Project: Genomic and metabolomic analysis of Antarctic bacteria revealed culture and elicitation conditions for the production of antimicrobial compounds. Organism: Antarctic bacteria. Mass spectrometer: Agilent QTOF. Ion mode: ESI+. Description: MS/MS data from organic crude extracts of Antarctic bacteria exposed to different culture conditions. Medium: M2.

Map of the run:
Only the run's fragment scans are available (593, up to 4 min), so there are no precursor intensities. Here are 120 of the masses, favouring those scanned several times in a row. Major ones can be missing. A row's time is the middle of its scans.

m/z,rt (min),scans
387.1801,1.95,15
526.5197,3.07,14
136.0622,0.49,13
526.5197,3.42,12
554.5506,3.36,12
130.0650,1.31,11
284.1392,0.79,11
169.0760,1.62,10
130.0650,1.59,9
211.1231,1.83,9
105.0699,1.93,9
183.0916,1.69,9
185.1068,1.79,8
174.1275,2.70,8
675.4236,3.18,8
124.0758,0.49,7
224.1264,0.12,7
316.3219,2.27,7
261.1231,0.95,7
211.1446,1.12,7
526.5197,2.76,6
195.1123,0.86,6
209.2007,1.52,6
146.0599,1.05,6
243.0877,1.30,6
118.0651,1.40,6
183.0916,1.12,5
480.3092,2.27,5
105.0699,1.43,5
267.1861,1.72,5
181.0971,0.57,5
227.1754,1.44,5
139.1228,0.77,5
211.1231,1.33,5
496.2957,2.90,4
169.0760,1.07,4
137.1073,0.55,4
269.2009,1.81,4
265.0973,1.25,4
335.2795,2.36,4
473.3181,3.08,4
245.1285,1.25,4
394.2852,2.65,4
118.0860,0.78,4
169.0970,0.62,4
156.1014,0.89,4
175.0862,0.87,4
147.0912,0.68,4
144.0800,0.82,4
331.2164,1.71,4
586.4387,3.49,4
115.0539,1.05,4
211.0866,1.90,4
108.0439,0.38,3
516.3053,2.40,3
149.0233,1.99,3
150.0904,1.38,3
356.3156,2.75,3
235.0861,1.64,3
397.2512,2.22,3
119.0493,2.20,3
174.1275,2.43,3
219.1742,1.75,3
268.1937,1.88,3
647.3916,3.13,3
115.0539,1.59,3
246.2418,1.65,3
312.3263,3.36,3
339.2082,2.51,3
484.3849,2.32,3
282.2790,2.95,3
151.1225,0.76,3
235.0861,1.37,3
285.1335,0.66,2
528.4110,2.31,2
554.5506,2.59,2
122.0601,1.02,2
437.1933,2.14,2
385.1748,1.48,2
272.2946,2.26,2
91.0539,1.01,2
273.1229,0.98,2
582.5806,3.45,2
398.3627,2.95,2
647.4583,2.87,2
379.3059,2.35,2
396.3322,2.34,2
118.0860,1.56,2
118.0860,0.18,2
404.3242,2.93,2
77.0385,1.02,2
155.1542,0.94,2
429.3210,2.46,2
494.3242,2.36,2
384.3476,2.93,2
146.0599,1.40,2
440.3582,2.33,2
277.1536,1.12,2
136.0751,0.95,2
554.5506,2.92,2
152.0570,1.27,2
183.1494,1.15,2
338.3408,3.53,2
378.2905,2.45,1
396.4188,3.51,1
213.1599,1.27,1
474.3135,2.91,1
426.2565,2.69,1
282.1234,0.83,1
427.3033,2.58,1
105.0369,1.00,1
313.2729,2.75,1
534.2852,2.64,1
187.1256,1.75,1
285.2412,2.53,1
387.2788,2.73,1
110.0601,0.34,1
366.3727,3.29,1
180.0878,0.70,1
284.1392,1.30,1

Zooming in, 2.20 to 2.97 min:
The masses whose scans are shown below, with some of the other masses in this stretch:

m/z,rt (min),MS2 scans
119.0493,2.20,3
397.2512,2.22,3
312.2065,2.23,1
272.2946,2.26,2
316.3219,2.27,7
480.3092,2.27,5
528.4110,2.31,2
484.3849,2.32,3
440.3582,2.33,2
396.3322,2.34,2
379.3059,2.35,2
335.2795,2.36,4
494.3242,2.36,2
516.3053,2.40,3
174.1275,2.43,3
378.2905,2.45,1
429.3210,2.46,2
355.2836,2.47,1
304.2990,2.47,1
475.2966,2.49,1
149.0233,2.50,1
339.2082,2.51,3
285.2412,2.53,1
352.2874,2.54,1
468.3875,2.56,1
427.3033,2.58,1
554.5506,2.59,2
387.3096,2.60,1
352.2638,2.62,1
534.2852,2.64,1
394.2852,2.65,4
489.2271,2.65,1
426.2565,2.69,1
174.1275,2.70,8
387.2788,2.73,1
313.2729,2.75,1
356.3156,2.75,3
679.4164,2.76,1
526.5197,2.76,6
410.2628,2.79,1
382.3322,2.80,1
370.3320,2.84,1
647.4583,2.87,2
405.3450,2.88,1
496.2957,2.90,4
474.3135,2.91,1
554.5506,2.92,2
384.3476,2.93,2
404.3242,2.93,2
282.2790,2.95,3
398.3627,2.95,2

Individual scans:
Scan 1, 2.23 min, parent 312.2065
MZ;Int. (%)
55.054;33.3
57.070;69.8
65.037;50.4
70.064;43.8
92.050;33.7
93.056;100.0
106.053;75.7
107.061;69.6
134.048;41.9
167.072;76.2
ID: Tentative formulas, best first: C19H26N3O+ 0.61. If right, neutral C19H25N3O, [M+H]+. Under C19H26N3O+: fragment formulas: 107.061 C6H7N2+, 92.050 C6H6N+, 70.064 C4H8N+, 65.037 C5H5+, 57.070 C4H9+, 55.054 C4H7+. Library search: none.

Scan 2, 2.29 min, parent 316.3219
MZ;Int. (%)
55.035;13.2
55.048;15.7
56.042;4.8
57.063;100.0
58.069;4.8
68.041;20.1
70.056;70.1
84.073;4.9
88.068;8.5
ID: Ion formula C19H42NO2+; adduct and structure open. This scan alone may not settle the call. Some main peaks are unassigned, so the spectrum may be mixed.

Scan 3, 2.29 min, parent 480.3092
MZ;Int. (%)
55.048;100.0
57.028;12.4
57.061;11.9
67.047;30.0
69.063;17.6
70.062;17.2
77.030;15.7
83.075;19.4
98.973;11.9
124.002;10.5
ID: Ion formula C23H47NO7P+; adduct and structure open. This scan alone may not settle the call. Some main peaks are unassigned, so the spectrum may be mixed.

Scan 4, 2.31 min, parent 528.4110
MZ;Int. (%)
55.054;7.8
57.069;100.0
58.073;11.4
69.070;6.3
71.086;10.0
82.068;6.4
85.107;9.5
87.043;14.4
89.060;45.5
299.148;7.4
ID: Tentatively CCCCCCCCCCOCCOCCOCCOCCOCCOCCOCCOCCO or a related isomer (C26H54O9, [M+NH4]+). Confidence 0.60. Likely class: Organooxygen compounds.
Peaks: 55.054 C4H7+; 57.069 C4H9+; 69.070 C5H9+; 71.086 C5H11+; 87.043 C4H7O2+; 89.060 C4H9O2+

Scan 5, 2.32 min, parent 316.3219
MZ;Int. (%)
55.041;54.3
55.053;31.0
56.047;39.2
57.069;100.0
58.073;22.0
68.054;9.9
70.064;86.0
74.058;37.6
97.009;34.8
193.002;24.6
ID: Ion formula C19H42NO2+; adduct and structure open. Confidence 0.93. Likely class: Fatty Acyls. This scan alone may not settle the call.
Peaks: 55.053 C4H7+; 57.069 C4H9+

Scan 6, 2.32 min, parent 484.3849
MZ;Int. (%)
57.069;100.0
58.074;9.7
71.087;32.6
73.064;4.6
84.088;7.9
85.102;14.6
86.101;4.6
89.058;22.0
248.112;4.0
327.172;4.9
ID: Likely formula C24H50O8 ([M+NH4]+, ion C24H54NO8+). Confidence 0.89. Likely class: Organooxygen compounds. This scan alone may not settle the call.
Structure candidates for C24H50O8 [M+NH4]+, most likely first: CCCCCCCCCCOCCOCCOCCOCCOCCOCCOCCO, p=39%; not listed, p=61%
Peaks: 57.069 C4H9+; 73.064 C4H9O+; 85.102 C6H13+; 89.058 C4H9O2+

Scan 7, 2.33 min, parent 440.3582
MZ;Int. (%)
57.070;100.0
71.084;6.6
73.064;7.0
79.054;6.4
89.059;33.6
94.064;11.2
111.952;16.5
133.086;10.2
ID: Likely formula C22H46O7 ([M+NH4]+, ion C22H50NO7+). Confidence 0.81.
Structure candidates for C22H46O7 [M+NH4]+, most likely first: CCCCCCCCCCOCCOCCOCCOCCOCCOCCO, p=50%; not listed, p=50%
Peaks: 57.070 C4H9+; 71.084 C5H11+; 73.064 C4H9O+; 79.054 C6H7+; 89.059 C4H9O2+; 133.086 C6H13O3+

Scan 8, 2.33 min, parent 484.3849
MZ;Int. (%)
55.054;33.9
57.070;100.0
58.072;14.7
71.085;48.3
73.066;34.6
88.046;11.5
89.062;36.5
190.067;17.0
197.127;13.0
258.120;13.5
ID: Likely formula C24H50O8 ([M+NH4]+, ion C24H54NO8+). Confidence 0.86.
Structure candidates for C24H50O8 [M+NH4]+, most likely first: CCCCCCCCCCOCCOCCOCCOCCOCCOCCOCCO, p=50%; CC(C)CCCCCCCOCCOCCOCCOCCOCCOCCOCCO, p=5%; CCCCCCCCOCCOCCOCCOCCOCCOCCOCCOCC, p=4%; not listed, p=41%
Peaks: 55.054 C4H7+; 57.070 C4H9+; 71.085 C5H11+; 73.066 C4H9O+

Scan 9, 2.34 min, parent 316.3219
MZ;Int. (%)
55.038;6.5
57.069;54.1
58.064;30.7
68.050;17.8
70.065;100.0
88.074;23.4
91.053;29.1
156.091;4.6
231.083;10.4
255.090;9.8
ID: Best ion formula, uncertain: C19H42NO2+. Confidence 0.71.
Peaks: 57.069 C4H9+

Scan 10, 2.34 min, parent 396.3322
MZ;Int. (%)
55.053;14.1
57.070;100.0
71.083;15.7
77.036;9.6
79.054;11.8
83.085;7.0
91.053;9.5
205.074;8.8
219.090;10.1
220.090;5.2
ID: Likely formula C20H42O6 ([M+NH4]+, ion C20H46NO6+). Confidence 0.72. Likely class: Organooxygen compounds. This scan alone may not settle the call.
Structure candidates for C20H42O6 [M+NH4]+, most likely first: 2-[2-[2-[2-(2-decoxyethoxy)ethoxy]ethoxy]ethoxy]ethanol, CCCCCCCCCCOCCOCCOCCOCCOCCO, p=27%; CCCCCCC(C)CCOCCOCCOCCOCCOCCO, p=4%; not listed, p=69%
Peaks: 55.053 C4H7+; 57.070 C4H9+; 79.054 C6H7+; 83.085 C6H11+; 91.053 C7H7+

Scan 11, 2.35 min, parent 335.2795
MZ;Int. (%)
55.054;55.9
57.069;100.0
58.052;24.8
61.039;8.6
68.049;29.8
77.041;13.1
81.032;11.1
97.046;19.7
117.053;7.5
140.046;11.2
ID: Likely formula C18H38O5 ([M+H]+, ion C18H39O5+). Confidence 0.90. Likely class: Organooxygen compounds. This scan alone may not settle the call.
Structure candidates for C18H38O5 [M+H]+, most likely first: 2-[2-[2-(2-decoxyethoxy)ethoxy]ethoxy]ethanol, CCCCCCCCCCOCCOCCOCCOCCO, p=42%; 2-[2-[2-[2-(3-methylnonoxy)ethoxy]ethoxy]ethoxy]ethanol, CCCCCCC(C)CCOCCOCCOCCOCCO, p=5%; not listed, p=53%
Peaks: 55.054 C4H7+; 57.069 C4H9+; 81.032 C5H5O+; 117.053 C5H9O3+

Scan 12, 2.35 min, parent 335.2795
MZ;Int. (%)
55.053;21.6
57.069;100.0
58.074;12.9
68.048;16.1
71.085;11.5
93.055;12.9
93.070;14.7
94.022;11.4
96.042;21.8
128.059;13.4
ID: Likely formula C18H38O5 ([M+H]+, ion C18H39O5+). Confidence 0.91. Likely class: Organooxygen compounds. This scan alone may not settle the call.
Structure candidates for C18H38O5 [M+H]+, most likely first: 2-[2-[2-(2-decoxyethoxy)ethoxy]ethoxy]ethanol, CCCCCCCCCCOCCOCCOCCOCCO, p=42%; 2-[2-[2-[2-(3-methylnonoxy)ethoxy]ethoxy]ethoxy]ethanol, CCCCCCC(C)CCOCCOCCOCCOCCO, p=5%; not listed, p=53%
Peaks: 55.053 C4H7+; 57.069 C4H9+; 71.085 C5H11+; 93.055 C3H9O3+; 93.070 C7H9+

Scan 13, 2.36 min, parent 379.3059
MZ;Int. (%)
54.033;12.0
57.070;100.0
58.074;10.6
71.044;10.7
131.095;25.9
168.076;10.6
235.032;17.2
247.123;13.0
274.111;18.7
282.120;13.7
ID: Best ion formula, uncertain: C20H43O6+. Another ion of the same compound would help confirm this. Some main peaks are unassigned, so the spectrum may be mixed.

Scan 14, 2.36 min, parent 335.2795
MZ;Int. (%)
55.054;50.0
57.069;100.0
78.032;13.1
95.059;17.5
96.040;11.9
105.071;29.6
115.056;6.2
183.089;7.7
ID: Likely formula C18H38O5 ([M+H]+, ion C18H39O5+). Confidence 0.90. Likely class: Organooxygen compounds. This scan alone may not settle the call.
Structure candidates for C18H38O5 [M+H]+, most likely first: 2-[2-[2-(2-decoxyethoxy)ethoxy]ethoxy]ethanol, CCCCCCCCCCOCCOCCOCCOCCO, p=42%; 2-[2-[2-[2-(3-methylnonoxy)ethoxy]ethoxy]ethoxy]ethanol, CCCCCCC(C)CCOCCOCCOCCOCCO, p=5%; not listed, p=53%
Peaks: 55.054 C4H7+; 57.069 C4H9+; 105.071 C8H9+

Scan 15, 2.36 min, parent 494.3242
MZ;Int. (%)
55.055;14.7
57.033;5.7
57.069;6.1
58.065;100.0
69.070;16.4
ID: Tentatively the lipid LPE 19:1 (C24H48NO7P, [M+H]+). This scan alone may not settle the call. Confidence 0.54.
Peaks: 55.055 C4H7+; 57.033 C3H5O+; 57.069 C4H9+; 58.065 C3H8N+; 69.070 C5H9+

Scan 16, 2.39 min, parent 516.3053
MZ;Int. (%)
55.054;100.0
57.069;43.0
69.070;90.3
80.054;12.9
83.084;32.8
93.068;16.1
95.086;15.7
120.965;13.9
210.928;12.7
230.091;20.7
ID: Comes out with scan 15, and together they fit one molecule, C24H48NO7P, as [M+H]+ there and [M+Na]+ here. Tentatively the lipid LPE 19:1 (C24H48NO7P, [M+Na]+). Another ion of the same compound would help confirm this. Confidence 0.51.
Peaks: 55.054 C4H7+; 57.069 C4H9+; 69.070 C5H9+; 83.084 C6H11+; 95.086 C7H11+

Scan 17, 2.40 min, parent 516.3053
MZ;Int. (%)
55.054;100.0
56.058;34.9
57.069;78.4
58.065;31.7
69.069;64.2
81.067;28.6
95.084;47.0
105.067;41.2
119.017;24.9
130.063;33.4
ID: Appears at about the same time as scan 15, and together they fit one molecule, C24H48NO7P, as [M+H]+ there and [M+Na]+ here. That would make the ion C24H48NNaO7P+.
Peaks: 55.054 C4H7+; 57.069 C4H9+; 58.065 C3H8N+; 69.069 C5H9+

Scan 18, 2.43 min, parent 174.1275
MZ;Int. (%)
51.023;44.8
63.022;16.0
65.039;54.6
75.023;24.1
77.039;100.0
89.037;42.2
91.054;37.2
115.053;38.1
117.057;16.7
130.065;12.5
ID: Tentatively 2,2,4-Trimethyl-1,2-dihydroquinoline, CC1=CC(C)(C)Nc2ccccc21 (C12H15N, [M+H]+). Confidence 0.56.
Structure candidates for C12H15N [M+H]+, most likely first: 2,2,4-Trimethyl-1,2-dihydroquinoline, CC1=CC(C)(C)Nc2ccccc21, p=56%; not listed, p=44%
Peaks: 51.023 C4H3+; 63.022 C5H3+; 65.039 C5H5+; 77.039 C6H5+; 89.037 C7H5+; 91.054 C7H7+; 115.053 C9H7+; 130.065 C9H8N+

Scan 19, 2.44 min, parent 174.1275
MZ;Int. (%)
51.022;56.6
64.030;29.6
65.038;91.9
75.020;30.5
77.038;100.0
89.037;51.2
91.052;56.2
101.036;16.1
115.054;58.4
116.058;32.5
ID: Tentatively 2,2,4-Trimethyl-1,2-dihydroquinoline, CC1=CC(C)(C)Nc2ccccc21 (C12H15N, [M+H]+). Confidence 0.55.
Structure candidates for C12H15N [M+H]+, most likely first: 2,2,4-Trimethyl-1,2-dihydroquinoline, CC1=CC(C)(C)Nc2ccccc21, p=55%; not listed, p=45%
Peaks: 51.022 C4H3+; 65.038 C5H5+; 77.038 C6H5+; 115.054 C9H7+

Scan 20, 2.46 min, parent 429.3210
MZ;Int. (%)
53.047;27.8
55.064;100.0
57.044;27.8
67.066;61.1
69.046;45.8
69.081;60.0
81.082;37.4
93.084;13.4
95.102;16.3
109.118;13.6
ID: Ion formula C24H45O6+; adduct and structure open. This scan alone may not settle the call. Some main peaks are unassigned, so the spectrum may be mixed.

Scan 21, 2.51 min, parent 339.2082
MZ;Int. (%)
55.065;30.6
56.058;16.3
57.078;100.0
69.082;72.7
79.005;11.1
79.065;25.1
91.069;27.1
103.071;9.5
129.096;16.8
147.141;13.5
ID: Best ion formula, uncertain: C21H27N2O2+. This scan alone may not settle the call. Some main peaks are unassigned, so the spectrum may be mixed.

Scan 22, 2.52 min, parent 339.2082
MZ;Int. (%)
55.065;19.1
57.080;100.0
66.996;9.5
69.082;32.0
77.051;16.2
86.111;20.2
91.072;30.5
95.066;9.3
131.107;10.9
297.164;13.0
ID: Best ion formula, uncertain: C21H27N2O2+. This scan alone may not settle the call. Some main peaks are unassigned, so the spectrum may be mixed.

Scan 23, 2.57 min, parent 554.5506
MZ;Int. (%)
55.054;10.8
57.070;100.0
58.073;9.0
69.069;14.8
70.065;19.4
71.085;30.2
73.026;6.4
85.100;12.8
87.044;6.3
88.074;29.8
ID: Best ion formula, uncertain: C35H72NO3+. Confidence 0.88.
Peaks: 55.054 C4H7+; 57.070 C4H9+; 69.069 C5H9+; 71.085 C5H11+; 85.100 C6H13+; 87.044 C4H7O2+

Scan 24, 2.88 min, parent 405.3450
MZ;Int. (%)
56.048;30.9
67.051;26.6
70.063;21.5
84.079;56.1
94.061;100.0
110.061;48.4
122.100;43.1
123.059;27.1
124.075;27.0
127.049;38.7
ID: By mass alone: 84.079 C5H10N+. Possible markers: 84.079 (lysine or pipecolate immonium). No confident formula. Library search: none.

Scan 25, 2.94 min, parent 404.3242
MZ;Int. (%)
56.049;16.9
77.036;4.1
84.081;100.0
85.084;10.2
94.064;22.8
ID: By mass alone: 84.081 C5H10N+, 56.049 C3H6N+. Possible markers: 84.081 (lysine or pipecolate immonium). Tentative formulas, best first: C24H42N3O2+ 0.29. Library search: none.

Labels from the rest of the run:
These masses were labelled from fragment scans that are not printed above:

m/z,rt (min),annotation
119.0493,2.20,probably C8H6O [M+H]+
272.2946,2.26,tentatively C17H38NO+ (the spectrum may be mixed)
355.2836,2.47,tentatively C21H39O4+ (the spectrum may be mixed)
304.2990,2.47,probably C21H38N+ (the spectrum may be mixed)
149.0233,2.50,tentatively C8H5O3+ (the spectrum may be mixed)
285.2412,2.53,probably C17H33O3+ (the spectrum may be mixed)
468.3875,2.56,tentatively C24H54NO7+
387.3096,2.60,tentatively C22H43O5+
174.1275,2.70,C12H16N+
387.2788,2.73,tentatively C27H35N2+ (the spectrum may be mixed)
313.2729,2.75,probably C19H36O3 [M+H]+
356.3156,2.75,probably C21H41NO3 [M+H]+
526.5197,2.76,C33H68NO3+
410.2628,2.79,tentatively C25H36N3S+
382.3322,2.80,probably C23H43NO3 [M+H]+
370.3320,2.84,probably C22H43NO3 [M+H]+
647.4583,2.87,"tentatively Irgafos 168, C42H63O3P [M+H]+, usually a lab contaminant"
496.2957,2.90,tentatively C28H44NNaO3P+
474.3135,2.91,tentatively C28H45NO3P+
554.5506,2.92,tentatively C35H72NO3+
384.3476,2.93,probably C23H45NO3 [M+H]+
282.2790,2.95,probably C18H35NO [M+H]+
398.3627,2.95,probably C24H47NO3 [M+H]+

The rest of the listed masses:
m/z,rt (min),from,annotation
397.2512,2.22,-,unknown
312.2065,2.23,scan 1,unknown
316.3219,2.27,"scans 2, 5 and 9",probably C19H42NO2+ (the spectrum may be mixed)
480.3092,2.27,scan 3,probably C23H47NO7P+ (the spectrum may be mixed)
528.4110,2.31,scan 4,"tentatively CCCCCCCCCCOCCOCCOCCOCCOCCOCCOCCOCCO or an isomer, C26H54O9 [M+NH4]+, usually a lab contaminant"
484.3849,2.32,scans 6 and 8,"probably C24H50O8 [M+NH4]+, in a PEG-type series, so probably a contaminant"
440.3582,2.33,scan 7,"probably C22H46O7 [M+NH4]+, in a PEG-type series, so probably a contaminant"
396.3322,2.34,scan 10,"probably C20H42O6 [M+NH4]+, in a PEG-type series, so probably a contaminant"
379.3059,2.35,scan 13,tentatively C20H43O6+ (the spectrum may be mixed)
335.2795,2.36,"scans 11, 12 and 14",probably C18H38O5 [M+H]+
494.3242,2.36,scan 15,"tentatively LPE 19:1, C24H48NO7P [M+H]+"
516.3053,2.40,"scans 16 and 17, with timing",probably [M+Na]+ of the molecule that gives 494.3242 (tentatively LPE 19:1)
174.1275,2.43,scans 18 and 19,"tentatively 2,2,4-Trimethyl-1,2-dihydroquinoline, C12H15N [M+H]+, usually a lab contaminant"
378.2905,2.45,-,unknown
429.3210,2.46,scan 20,probably C24H45O6+ (the spectrum may be mixed)
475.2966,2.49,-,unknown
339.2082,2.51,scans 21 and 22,tentatively C21H27N2O2+ (the spectrum may be mixed)
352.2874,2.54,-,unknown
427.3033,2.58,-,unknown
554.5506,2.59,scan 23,tentatively C35H72NO3+
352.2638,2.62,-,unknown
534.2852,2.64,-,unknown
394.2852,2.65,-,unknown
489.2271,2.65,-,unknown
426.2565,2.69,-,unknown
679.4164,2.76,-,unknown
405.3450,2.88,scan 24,unknown
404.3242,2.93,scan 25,unknown

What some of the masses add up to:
- At 2.36 min, 2 masses probably come from one molecule, tentatively LPE 19:1 (C24H48NO7P): 494.3242 [M+H]+ and 516.3053 [M+Na]+.